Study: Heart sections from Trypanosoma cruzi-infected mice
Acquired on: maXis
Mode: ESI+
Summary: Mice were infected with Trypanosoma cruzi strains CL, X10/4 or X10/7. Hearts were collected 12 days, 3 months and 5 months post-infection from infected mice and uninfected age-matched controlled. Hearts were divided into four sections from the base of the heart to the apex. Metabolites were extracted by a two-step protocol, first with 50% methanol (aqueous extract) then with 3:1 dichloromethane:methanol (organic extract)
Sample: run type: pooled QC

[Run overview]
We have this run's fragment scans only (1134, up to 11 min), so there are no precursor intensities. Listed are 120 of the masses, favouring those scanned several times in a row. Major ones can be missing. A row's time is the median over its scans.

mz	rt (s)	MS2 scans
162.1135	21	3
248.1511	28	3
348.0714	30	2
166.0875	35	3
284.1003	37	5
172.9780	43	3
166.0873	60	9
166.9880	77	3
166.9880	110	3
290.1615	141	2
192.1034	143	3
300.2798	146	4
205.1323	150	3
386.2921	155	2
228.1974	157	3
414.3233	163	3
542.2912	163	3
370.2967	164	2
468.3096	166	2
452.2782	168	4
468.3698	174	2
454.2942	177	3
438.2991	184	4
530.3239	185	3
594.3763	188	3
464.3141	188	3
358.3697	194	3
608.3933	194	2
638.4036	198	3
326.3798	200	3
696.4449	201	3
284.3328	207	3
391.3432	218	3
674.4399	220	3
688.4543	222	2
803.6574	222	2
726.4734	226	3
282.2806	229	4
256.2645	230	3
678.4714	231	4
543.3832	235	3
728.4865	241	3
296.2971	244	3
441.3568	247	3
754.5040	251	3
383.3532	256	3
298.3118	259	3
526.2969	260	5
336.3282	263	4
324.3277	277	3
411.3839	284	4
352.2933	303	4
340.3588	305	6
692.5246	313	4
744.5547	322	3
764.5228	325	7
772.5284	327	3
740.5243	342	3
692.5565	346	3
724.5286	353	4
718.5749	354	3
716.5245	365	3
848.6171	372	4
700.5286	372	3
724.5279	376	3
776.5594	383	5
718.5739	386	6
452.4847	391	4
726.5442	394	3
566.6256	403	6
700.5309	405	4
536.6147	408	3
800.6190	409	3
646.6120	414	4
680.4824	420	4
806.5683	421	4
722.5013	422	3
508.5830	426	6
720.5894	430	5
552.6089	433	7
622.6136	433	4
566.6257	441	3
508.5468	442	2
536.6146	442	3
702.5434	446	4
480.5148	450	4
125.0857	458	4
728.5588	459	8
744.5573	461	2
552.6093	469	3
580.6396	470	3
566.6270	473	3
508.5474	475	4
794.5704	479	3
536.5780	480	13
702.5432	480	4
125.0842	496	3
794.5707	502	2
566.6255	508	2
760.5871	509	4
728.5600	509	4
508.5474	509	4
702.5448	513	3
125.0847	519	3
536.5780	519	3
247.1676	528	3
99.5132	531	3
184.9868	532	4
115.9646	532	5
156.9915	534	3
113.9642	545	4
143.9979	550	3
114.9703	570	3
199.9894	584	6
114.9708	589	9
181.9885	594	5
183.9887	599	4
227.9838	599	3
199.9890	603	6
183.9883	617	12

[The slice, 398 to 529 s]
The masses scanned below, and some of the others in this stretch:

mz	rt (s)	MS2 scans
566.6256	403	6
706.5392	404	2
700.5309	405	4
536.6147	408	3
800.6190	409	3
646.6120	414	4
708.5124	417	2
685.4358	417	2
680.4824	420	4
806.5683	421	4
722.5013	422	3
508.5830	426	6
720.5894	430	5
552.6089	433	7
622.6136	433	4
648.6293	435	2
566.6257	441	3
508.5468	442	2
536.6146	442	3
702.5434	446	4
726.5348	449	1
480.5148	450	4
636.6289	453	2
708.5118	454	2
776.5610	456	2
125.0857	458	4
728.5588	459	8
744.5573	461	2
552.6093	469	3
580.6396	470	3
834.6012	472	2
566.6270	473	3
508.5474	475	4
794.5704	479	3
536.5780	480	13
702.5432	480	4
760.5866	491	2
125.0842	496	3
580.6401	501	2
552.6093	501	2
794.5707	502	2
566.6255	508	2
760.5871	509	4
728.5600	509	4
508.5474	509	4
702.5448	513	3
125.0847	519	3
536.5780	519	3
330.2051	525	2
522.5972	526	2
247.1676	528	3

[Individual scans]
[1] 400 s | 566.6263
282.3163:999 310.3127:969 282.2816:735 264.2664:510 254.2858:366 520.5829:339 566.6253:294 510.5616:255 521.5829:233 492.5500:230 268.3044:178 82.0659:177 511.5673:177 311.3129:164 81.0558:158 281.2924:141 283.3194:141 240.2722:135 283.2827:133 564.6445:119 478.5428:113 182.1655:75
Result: Tentative composition C38H80NO+.

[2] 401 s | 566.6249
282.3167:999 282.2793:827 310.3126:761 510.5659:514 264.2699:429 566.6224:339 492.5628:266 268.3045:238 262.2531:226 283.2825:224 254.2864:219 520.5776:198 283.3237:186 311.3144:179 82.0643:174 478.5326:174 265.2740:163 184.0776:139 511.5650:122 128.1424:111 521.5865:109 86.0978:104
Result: Tentative composition C38H80NO+. This scan alone may not settle the call.

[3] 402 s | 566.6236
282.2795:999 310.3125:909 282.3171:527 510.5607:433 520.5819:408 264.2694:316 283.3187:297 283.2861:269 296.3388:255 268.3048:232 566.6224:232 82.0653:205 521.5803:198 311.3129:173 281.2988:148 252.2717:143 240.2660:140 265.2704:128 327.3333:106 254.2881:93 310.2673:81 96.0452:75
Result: Tentative composition C38H80NO+.

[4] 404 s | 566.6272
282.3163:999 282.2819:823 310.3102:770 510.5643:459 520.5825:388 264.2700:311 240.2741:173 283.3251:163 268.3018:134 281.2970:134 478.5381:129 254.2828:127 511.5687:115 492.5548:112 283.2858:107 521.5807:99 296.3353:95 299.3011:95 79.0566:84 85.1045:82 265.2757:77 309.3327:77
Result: Tentative composition C38H80NO+. This scan alone may not settle the call. (p = 0.86).
Peak formulas, by exact mass:
254.2828 = C17H36N+
268.3018 = C18H38N+
282.3163 = C19H40N+
296.3353 = C20H42N+
478.5381 = C33H68N+
492.5548 = C34H70N+
510.5643 = C34H72NO+
520.5825 = C36H74N+

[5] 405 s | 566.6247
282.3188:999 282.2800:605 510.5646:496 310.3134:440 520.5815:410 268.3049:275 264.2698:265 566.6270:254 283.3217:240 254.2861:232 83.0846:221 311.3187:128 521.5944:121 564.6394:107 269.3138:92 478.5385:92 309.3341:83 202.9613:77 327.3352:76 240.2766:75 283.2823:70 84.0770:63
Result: Tentative composition C38H80NO+. (p = 0.57).
Peak formulas, by exact mass:
83.0846 = C6H11+
254.2861 = C17H36N+
282.3188 = C19H40N+
478.5385 = C33H68N+
510.5646 = C34H72NO+
520.5815 = C36H74N+
566.6270 = precursor

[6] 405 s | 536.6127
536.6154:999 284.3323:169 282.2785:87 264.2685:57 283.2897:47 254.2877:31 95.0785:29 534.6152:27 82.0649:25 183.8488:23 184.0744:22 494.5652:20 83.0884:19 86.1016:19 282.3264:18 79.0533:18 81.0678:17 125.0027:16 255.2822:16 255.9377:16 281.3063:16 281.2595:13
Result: Tentative composition C37H78N+.

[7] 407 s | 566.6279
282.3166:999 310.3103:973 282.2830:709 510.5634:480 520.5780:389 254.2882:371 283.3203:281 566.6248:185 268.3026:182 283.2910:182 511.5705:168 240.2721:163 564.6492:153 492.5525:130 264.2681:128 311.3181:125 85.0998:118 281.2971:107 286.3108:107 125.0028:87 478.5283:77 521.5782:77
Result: Tentative composition C38H80NO+.

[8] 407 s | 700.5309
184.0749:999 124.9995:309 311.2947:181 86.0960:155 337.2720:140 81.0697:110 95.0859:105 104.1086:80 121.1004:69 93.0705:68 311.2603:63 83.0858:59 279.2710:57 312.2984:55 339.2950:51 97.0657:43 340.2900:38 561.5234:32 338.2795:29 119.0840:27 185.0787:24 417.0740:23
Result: Composition C39H75NO7P+; not identified further. This scan alone may not settle the call. (p = 0.95).
Peak formulas, by exact mass:
81.0697 = C6H9+
83.0858 = C6H11+
86.0960 = C5H12N+
93.0705 = C7H9+
95.0859 = C7H11+
97.0657 = C6H9O+
104.1086 = C5H14NO+
121.1004 = C9H13+
279.2710 = C19H35O+
311.2603 = C19H35O3+
311.2947 = C20H39O2+
337.2720 = C21H37O3+

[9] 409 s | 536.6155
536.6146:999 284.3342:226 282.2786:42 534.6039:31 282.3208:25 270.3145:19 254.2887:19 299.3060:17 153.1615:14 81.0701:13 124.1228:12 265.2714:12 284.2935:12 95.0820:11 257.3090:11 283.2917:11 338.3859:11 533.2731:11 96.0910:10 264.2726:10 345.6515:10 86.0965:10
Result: Tentative composition C37H78N+. (p = 0.57).
Peak formulas, by exact mass:
86.0965 = C5H12N+
270.3145 = C18H40N+
284.3342 = C19H42N+
536.6146 = precursor
Possible structures for C37H77N [M+H]+ (probability):
N-methyl-N-octadecyloctadecan-1-amine, CCCCCCCCCCCCCCCCCCN(C)CCCCCCCCCCCCCCCCCC, p=38%
other, p=62%

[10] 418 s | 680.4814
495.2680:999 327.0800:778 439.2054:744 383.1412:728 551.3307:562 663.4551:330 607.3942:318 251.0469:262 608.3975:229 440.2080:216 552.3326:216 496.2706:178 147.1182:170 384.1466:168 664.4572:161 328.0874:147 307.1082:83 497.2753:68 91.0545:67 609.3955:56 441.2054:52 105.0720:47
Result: [M+NH4]+ of C42H63O4P, probably Tris(2,4-di-tert-butylphenyl)phosphate, CC(C)(C)c1ccc(OP(=O)(Oc2ccc(C(C)(C)C)cc2C(C)(C)C)Oc2ccc(C(C)(C)C)cc2C(C)(C)C)c(C(C)(C)C)c1. (p = 0.71).
Peak formulas, by exact mass:
91.0545 = C7H7+
105.0720 = C8H9+
147.1182 = C11H15+
307.1082 = C16H20O4P+
383.1412 = C22H24O4P+
439.2054 = C26H32O4P+
495.2680 = C30H40O4P+
551.3307 = C34H48O4P+
607.3942 = C38H56O4P+
663.4551 = C42H64O4P+
Possible structures for C42H63O4P [M+NH4]+ (probability):
Tris(2,4-di-tert-butylphenyl)phosphate, CC(C)(C)c1ccc(OP(=O)(Oc2ccc(C(C)(C)C)cc2C(C)(C)C)Oc2ccc(C(C)(C)C)cc2C(C)(C)C)c(C(C)(C)C)c1, p=71%
other, p=29%

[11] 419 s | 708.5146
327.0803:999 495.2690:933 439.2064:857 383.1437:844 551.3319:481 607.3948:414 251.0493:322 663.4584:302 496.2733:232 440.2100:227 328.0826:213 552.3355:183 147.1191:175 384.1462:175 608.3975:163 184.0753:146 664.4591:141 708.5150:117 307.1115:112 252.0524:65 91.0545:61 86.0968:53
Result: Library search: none. Tentative formulas, best first: C37H75NO9P+ 0.26. Losses from the precursor: C2H7N to 663.4584. Fragments with one fitting formula: 86.0968 C5H12N+.

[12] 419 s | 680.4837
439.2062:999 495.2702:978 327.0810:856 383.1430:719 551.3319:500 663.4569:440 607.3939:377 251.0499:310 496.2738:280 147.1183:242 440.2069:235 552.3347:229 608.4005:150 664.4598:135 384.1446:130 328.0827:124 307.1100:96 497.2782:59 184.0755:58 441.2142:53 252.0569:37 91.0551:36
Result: [M+NH4]+ of C42H63O4P, probably Tris(2,4-di-tert-butylphenyl)phosphate, CC(C)(C)c1ccc(OP(=O)(Oc2ccc(C(C)(C)C)cc2C(C)(C)C)Oc2ccc(C(C)(C)C)cc2C(C)(C)C)c(C(C)(C)C)c1. (p = 0.71).
Peak formulas, by exact mass:
147.1183 = C11H15+
383.1430 = C22H24O4P+
439.2062 = C26H32O4P+
495.2702 = C30H40O4P+
551.3319 = C34H48O4P+
607.3939 = C38H56O4P+
663.4569 = C42H64O4P+
Possible structures for C42H63O4P [M+NH4]+ (probability):
Tris(2,4-di-tert-butylphenyl)phosphate, CC(C)(C)c1ccc(OP(=O)(Oc2ccc(C(C)(C)C)cc2C(C)(C)C)Oc2ccc(C(C)(C)C)cc2C(C)(C)C)c(C(C)(C)C)c1, p=71%
other, p=29%

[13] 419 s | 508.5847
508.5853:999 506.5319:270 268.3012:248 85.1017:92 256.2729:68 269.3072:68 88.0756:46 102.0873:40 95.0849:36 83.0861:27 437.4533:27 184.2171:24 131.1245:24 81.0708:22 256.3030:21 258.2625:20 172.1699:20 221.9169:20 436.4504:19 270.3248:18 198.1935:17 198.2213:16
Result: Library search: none. Formula: undetermined. Fragments with one fitting formula: 88.0756 C4H10NO+, 85.1017 C6H13+, 83.0861 C6H11+, 81.0708 C6H9+.

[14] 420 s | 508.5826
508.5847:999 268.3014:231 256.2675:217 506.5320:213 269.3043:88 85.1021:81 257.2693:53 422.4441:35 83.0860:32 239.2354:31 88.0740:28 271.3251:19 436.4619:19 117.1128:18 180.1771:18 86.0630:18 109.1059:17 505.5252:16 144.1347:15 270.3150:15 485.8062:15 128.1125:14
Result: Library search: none. Formula: undetermined. Fragments with one fitting formula: 117.1128 C4H13N4+, 85.1021 C6H13+, 83.0860 C6H11+.

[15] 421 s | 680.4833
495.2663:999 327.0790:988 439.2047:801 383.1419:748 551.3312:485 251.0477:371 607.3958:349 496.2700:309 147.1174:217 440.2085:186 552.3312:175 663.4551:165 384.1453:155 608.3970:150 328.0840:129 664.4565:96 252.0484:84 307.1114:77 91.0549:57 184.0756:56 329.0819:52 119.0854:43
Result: [M+NH4]+ of C42H63O4P, probably Tris(2,4-di-tert-butylphenyl)phosphate, CC(C)(C)c1ccc(OP(=O)(Oc2ccc(C(C)(C)C)cc2C(C)(C)C)Oc2ccc(C(C)(C)C)cc2C(C)(C)C)c(C(C)(C)C)c1. (p = 0.71). Class: Organic phosphoric acids and derivatives.
Peak formulas, by exact mass:
91.0549 = C7H7+
119.0854 = C9H11+
147.1174 = C11H15+
383.1419 = C22H24O4P+
439.2047 = C26H32O4P+
495.2663 = C30H40O4P+
551.3312 = C34H48O4P+
552.3312 = C33H47NO4P+
607.3958 = C38H56O4P+
663.4551 = C42H64O4P+
664.4565 = C41H63NO4P+
Possible structures for C42H63O4P [M+NH4]+ (probability):
Tris(2,4-di-tert-butylphenyl)phosphate, CC(C)(C)c1ccc(OP(=O)(Oc2ccc(C(C)(C)C)cc2C(C)(C)C)Oc2ccc(C(C)(C)C)cc2C(C)(C)C)c(C(C)(C)C)c1, p=71%
other, p=29%

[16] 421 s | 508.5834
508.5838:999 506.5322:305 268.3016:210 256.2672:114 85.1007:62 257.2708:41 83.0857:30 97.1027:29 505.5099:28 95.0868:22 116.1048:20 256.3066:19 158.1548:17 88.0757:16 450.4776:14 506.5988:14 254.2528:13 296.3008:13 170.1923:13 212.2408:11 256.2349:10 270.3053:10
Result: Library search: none. Formula: undetermined. Fragments with one fitting formula: 97.1027 C7H13+, 95.0868 C7H11+, 88.0757 C4H10NO+, 85.1007 C6H13+, 83.0857 C6H11+.

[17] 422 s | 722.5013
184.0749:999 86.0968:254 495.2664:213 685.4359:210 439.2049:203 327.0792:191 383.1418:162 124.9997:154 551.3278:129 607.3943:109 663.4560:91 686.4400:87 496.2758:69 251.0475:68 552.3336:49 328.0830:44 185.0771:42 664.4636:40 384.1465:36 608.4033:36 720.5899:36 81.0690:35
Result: Probably PC 29:1;O2, C37H72NO10P, as [M+H]+. (p = 0.85).
Peak formulas, by exact mass:
86.0968 = C5H12N+
607.3943 = C31H60O9P+
663.4560 = C35H68O9P+
664.4636 = C34H67NO9P+

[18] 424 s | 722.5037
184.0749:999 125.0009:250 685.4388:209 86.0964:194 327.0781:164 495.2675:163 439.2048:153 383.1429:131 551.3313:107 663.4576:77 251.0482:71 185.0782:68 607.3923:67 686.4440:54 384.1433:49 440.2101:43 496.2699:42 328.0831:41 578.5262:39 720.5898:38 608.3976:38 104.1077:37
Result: Probably PC 29:1;O2, C37H72NO10P, as [M+H]+. (p = 0.84).
Peak formulas, by exact mass:
86.0964 = C5H12N+
495.2675 = C23H44O9P+
551.3313 = C27H52O9P+
607.3923 = C31H60O9P+
663.4576 = C35H68O9P+

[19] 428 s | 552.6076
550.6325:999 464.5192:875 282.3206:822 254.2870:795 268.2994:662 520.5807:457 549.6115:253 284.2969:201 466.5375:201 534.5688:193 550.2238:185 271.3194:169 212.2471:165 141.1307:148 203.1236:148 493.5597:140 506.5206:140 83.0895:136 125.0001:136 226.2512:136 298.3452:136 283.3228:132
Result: Composition C37H78NO+; not identified further. This scan alone may not settle the call.

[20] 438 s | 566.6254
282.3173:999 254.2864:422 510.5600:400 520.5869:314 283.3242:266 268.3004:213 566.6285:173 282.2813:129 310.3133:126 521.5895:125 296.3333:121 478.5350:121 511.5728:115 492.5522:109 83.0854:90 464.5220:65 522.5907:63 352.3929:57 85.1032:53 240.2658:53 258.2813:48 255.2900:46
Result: Tentative composition C38H80NO+. (p = 0.88).
Peak formulas, by exact mass:
83.0854 = C6H11+
85.1032 = C6H13+
254.2864 = C17H36N+
258.2813 = C16H36NO+
268.3004 = C18H38N+
282.3173 = C19H40N+
296.3333 = C20H42N+
352.3929 = C24H50N+
464.5220 = C32H66N+
478.5350 = C33H68N+
492.5522 = C34H70N+
510.5600 = C34H72NO+
520.5869 = C36H74N+
566.6285 = precursor

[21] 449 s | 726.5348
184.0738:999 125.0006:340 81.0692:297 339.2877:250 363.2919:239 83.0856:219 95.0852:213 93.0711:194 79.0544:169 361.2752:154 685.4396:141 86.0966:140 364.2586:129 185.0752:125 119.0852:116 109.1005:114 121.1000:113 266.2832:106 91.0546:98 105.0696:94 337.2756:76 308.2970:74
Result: Tentative composition C41H77NO7P+. This scan alone may not settle the call. (p = 0.60).
Peak formulas, by exact mass:
79.0544 = C6H7+
81.0692 = C6H9+
83.0856 = C6H11+
86.0966 = C5H12N+
91.0546 = C7H7+
93.0711 = C7H9+
95.0852 = C7H11+
105.0696 = C8H9+
109.1005 = C8H13+
119.0852 = C9H11+
121.1000 = C9H13+
266.2832 = C18H36N+
308.2970 = C20H38NO+
337.2756 = C21H37O3+
339.2877 = C21H39O3+
361.2752 = C23H37O3+
363.2919 = C23H39O3+
364.2586 = C18H39NO4P+

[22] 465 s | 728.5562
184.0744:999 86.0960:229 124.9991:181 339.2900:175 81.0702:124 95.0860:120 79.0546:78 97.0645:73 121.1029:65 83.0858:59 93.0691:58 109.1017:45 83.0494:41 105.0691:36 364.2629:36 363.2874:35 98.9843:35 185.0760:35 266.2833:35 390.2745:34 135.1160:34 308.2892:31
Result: Tentative composition C41H79NO7P+. (p = 0.88).
Peak formulas, by exact mass:
79.0546 = C6H7+
81.0702 = C6H9+
83.0494 = C5H7O+
83.0858 = C6H11+
86.0960 = C5H12N+
93.0691 = C7H9+
95.0860 = C7H11+
97.0645 = C6H9O+
109.1017 = C8H13+
121.1029 = C9H13+
339.2900 = C21H39O3+

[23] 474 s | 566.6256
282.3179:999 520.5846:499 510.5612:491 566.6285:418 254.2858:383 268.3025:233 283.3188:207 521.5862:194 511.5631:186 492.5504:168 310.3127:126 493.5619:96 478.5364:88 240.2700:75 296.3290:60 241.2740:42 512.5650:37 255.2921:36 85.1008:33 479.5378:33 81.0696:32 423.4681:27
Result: Tentative composition C38H80NO+. (p = 0.88).
Peak formulas, by exact mass:
240.2700 = C16H34N+
254.2858 = C17H36N+
268.3025 = C18H38N+
282.3179 = C19H40N+
296.3290 = C20H42N+
478.5364 = C33H68N+
492.5504 = C34H70N+
510.5612 = C34H72NO+
520.5846 = C36H74N+
566.6285 = precursor

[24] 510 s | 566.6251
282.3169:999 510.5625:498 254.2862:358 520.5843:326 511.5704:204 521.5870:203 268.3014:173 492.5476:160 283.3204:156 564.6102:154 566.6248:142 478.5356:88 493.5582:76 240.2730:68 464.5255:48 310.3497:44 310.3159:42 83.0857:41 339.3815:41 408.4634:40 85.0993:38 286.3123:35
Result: Tentative composition C38H80NO+. (p = 0.88).
Peak formulas, by exact mass:
83.0857 = C6H11+
254.2862 = C17H36N+
268.3014 = C18H38N+
282.3169 = C19H40N+
310.3497 = C21H44N+
464.5255 = C32H66N+
478.5356 = C33H68N+
492.5476 = C34H70N+
510.5625 = C34H72NO+
520.5843 = C36H74N+
566.6248 = precursor

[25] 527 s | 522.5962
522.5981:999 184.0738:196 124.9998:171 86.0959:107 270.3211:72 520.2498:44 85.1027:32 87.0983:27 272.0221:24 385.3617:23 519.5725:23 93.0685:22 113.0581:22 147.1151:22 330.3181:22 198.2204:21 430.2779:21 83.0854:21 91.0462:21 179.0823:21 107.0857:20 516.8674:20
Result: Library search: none. Formula: undetermined. Fragments with one fitting formula: 86.0959 C5H12N+, 85.1027 C6H13+, 83.0854 C6H11+.

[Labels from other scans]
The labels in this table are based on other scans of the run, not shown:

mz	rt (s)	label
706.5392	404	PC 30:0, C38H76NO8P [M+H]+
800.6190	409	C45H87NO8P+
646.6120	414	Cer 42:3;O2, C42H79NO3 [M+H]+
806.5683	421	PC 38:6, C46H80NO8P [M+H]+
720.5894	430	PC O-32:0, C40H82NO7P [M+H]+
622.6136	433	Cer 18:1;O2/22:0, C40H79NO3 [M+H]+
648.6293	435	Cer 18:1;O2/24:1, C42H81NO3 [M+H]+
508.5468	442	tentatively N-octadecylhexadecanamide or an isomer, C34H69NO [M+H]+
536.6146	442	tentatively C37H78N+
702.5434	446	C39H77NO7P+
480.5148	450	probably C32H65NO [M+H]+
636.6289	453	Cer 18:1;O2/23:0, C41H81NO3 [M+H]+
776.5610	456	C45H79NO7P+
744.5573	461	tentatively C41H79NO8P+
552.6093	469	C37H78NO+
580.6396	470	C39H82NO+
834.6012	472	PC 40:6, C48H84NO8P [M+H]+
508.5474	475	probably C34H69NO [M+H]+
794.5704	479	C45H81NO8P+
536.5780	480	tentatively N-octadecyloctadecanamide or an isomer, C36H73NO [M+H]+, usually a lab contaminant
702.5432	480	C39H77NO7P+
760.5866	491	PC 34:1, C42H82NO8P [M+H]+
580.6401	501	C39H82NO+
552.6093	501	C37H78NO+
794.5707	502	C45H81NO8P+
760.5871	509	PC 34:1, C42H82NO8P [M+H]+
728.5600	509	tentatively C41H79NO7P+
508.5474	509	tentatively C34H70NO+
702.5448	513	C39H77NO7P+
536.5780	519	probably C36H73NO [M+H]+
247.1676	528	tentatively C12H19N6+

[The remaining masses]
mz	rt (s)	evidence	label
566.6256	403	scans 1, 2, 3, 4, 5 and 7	tentatively C38H80NO+
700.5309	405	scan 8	probably C39H75NO7P+
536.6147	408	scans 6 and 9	tentatively C37H78N+
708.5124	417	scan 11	unlabelled
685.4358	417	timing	probably [M+Na]+ of the molecule that gives 680.4824 (likely Tris(2,4-di-tert-butylphenyl)phosphate), usually a lab contaminant
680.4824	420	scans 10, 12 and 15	likely Tris(2,4-di-tert-butylphenyl)phosphate, C42H63O4P [M+NH4]+, usually a lab contaminant
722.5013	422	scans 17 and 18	likely PC 29:1;O2, C37H72NO10P [M+H]+
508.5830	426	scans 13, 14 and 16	unlabelled
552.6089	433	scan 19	probably C37H78NO+
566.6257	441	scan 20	tentatively C38H80NO+
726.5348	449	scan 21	tentatively C41H77NO7P+
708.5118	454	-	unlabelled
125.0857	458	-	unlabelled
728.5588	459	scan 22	tentatively C41H79NO7P+
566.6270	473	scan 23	tentatively C38H80NO+
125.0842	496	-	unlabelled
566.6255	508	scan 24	tentatively C38H80NO+
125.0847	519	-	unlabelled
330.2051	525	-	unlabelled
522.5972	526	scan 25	unlabelled

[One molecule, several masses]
- At 420 s, 2 masses probably come from one molecule, likely Tris(2,4-di-tert-butylphenyl)phosphate (C42H63O4P), usually a lab contaminant: 680.4824 [M+NH4]+ and 685.4358 [M+Na]+.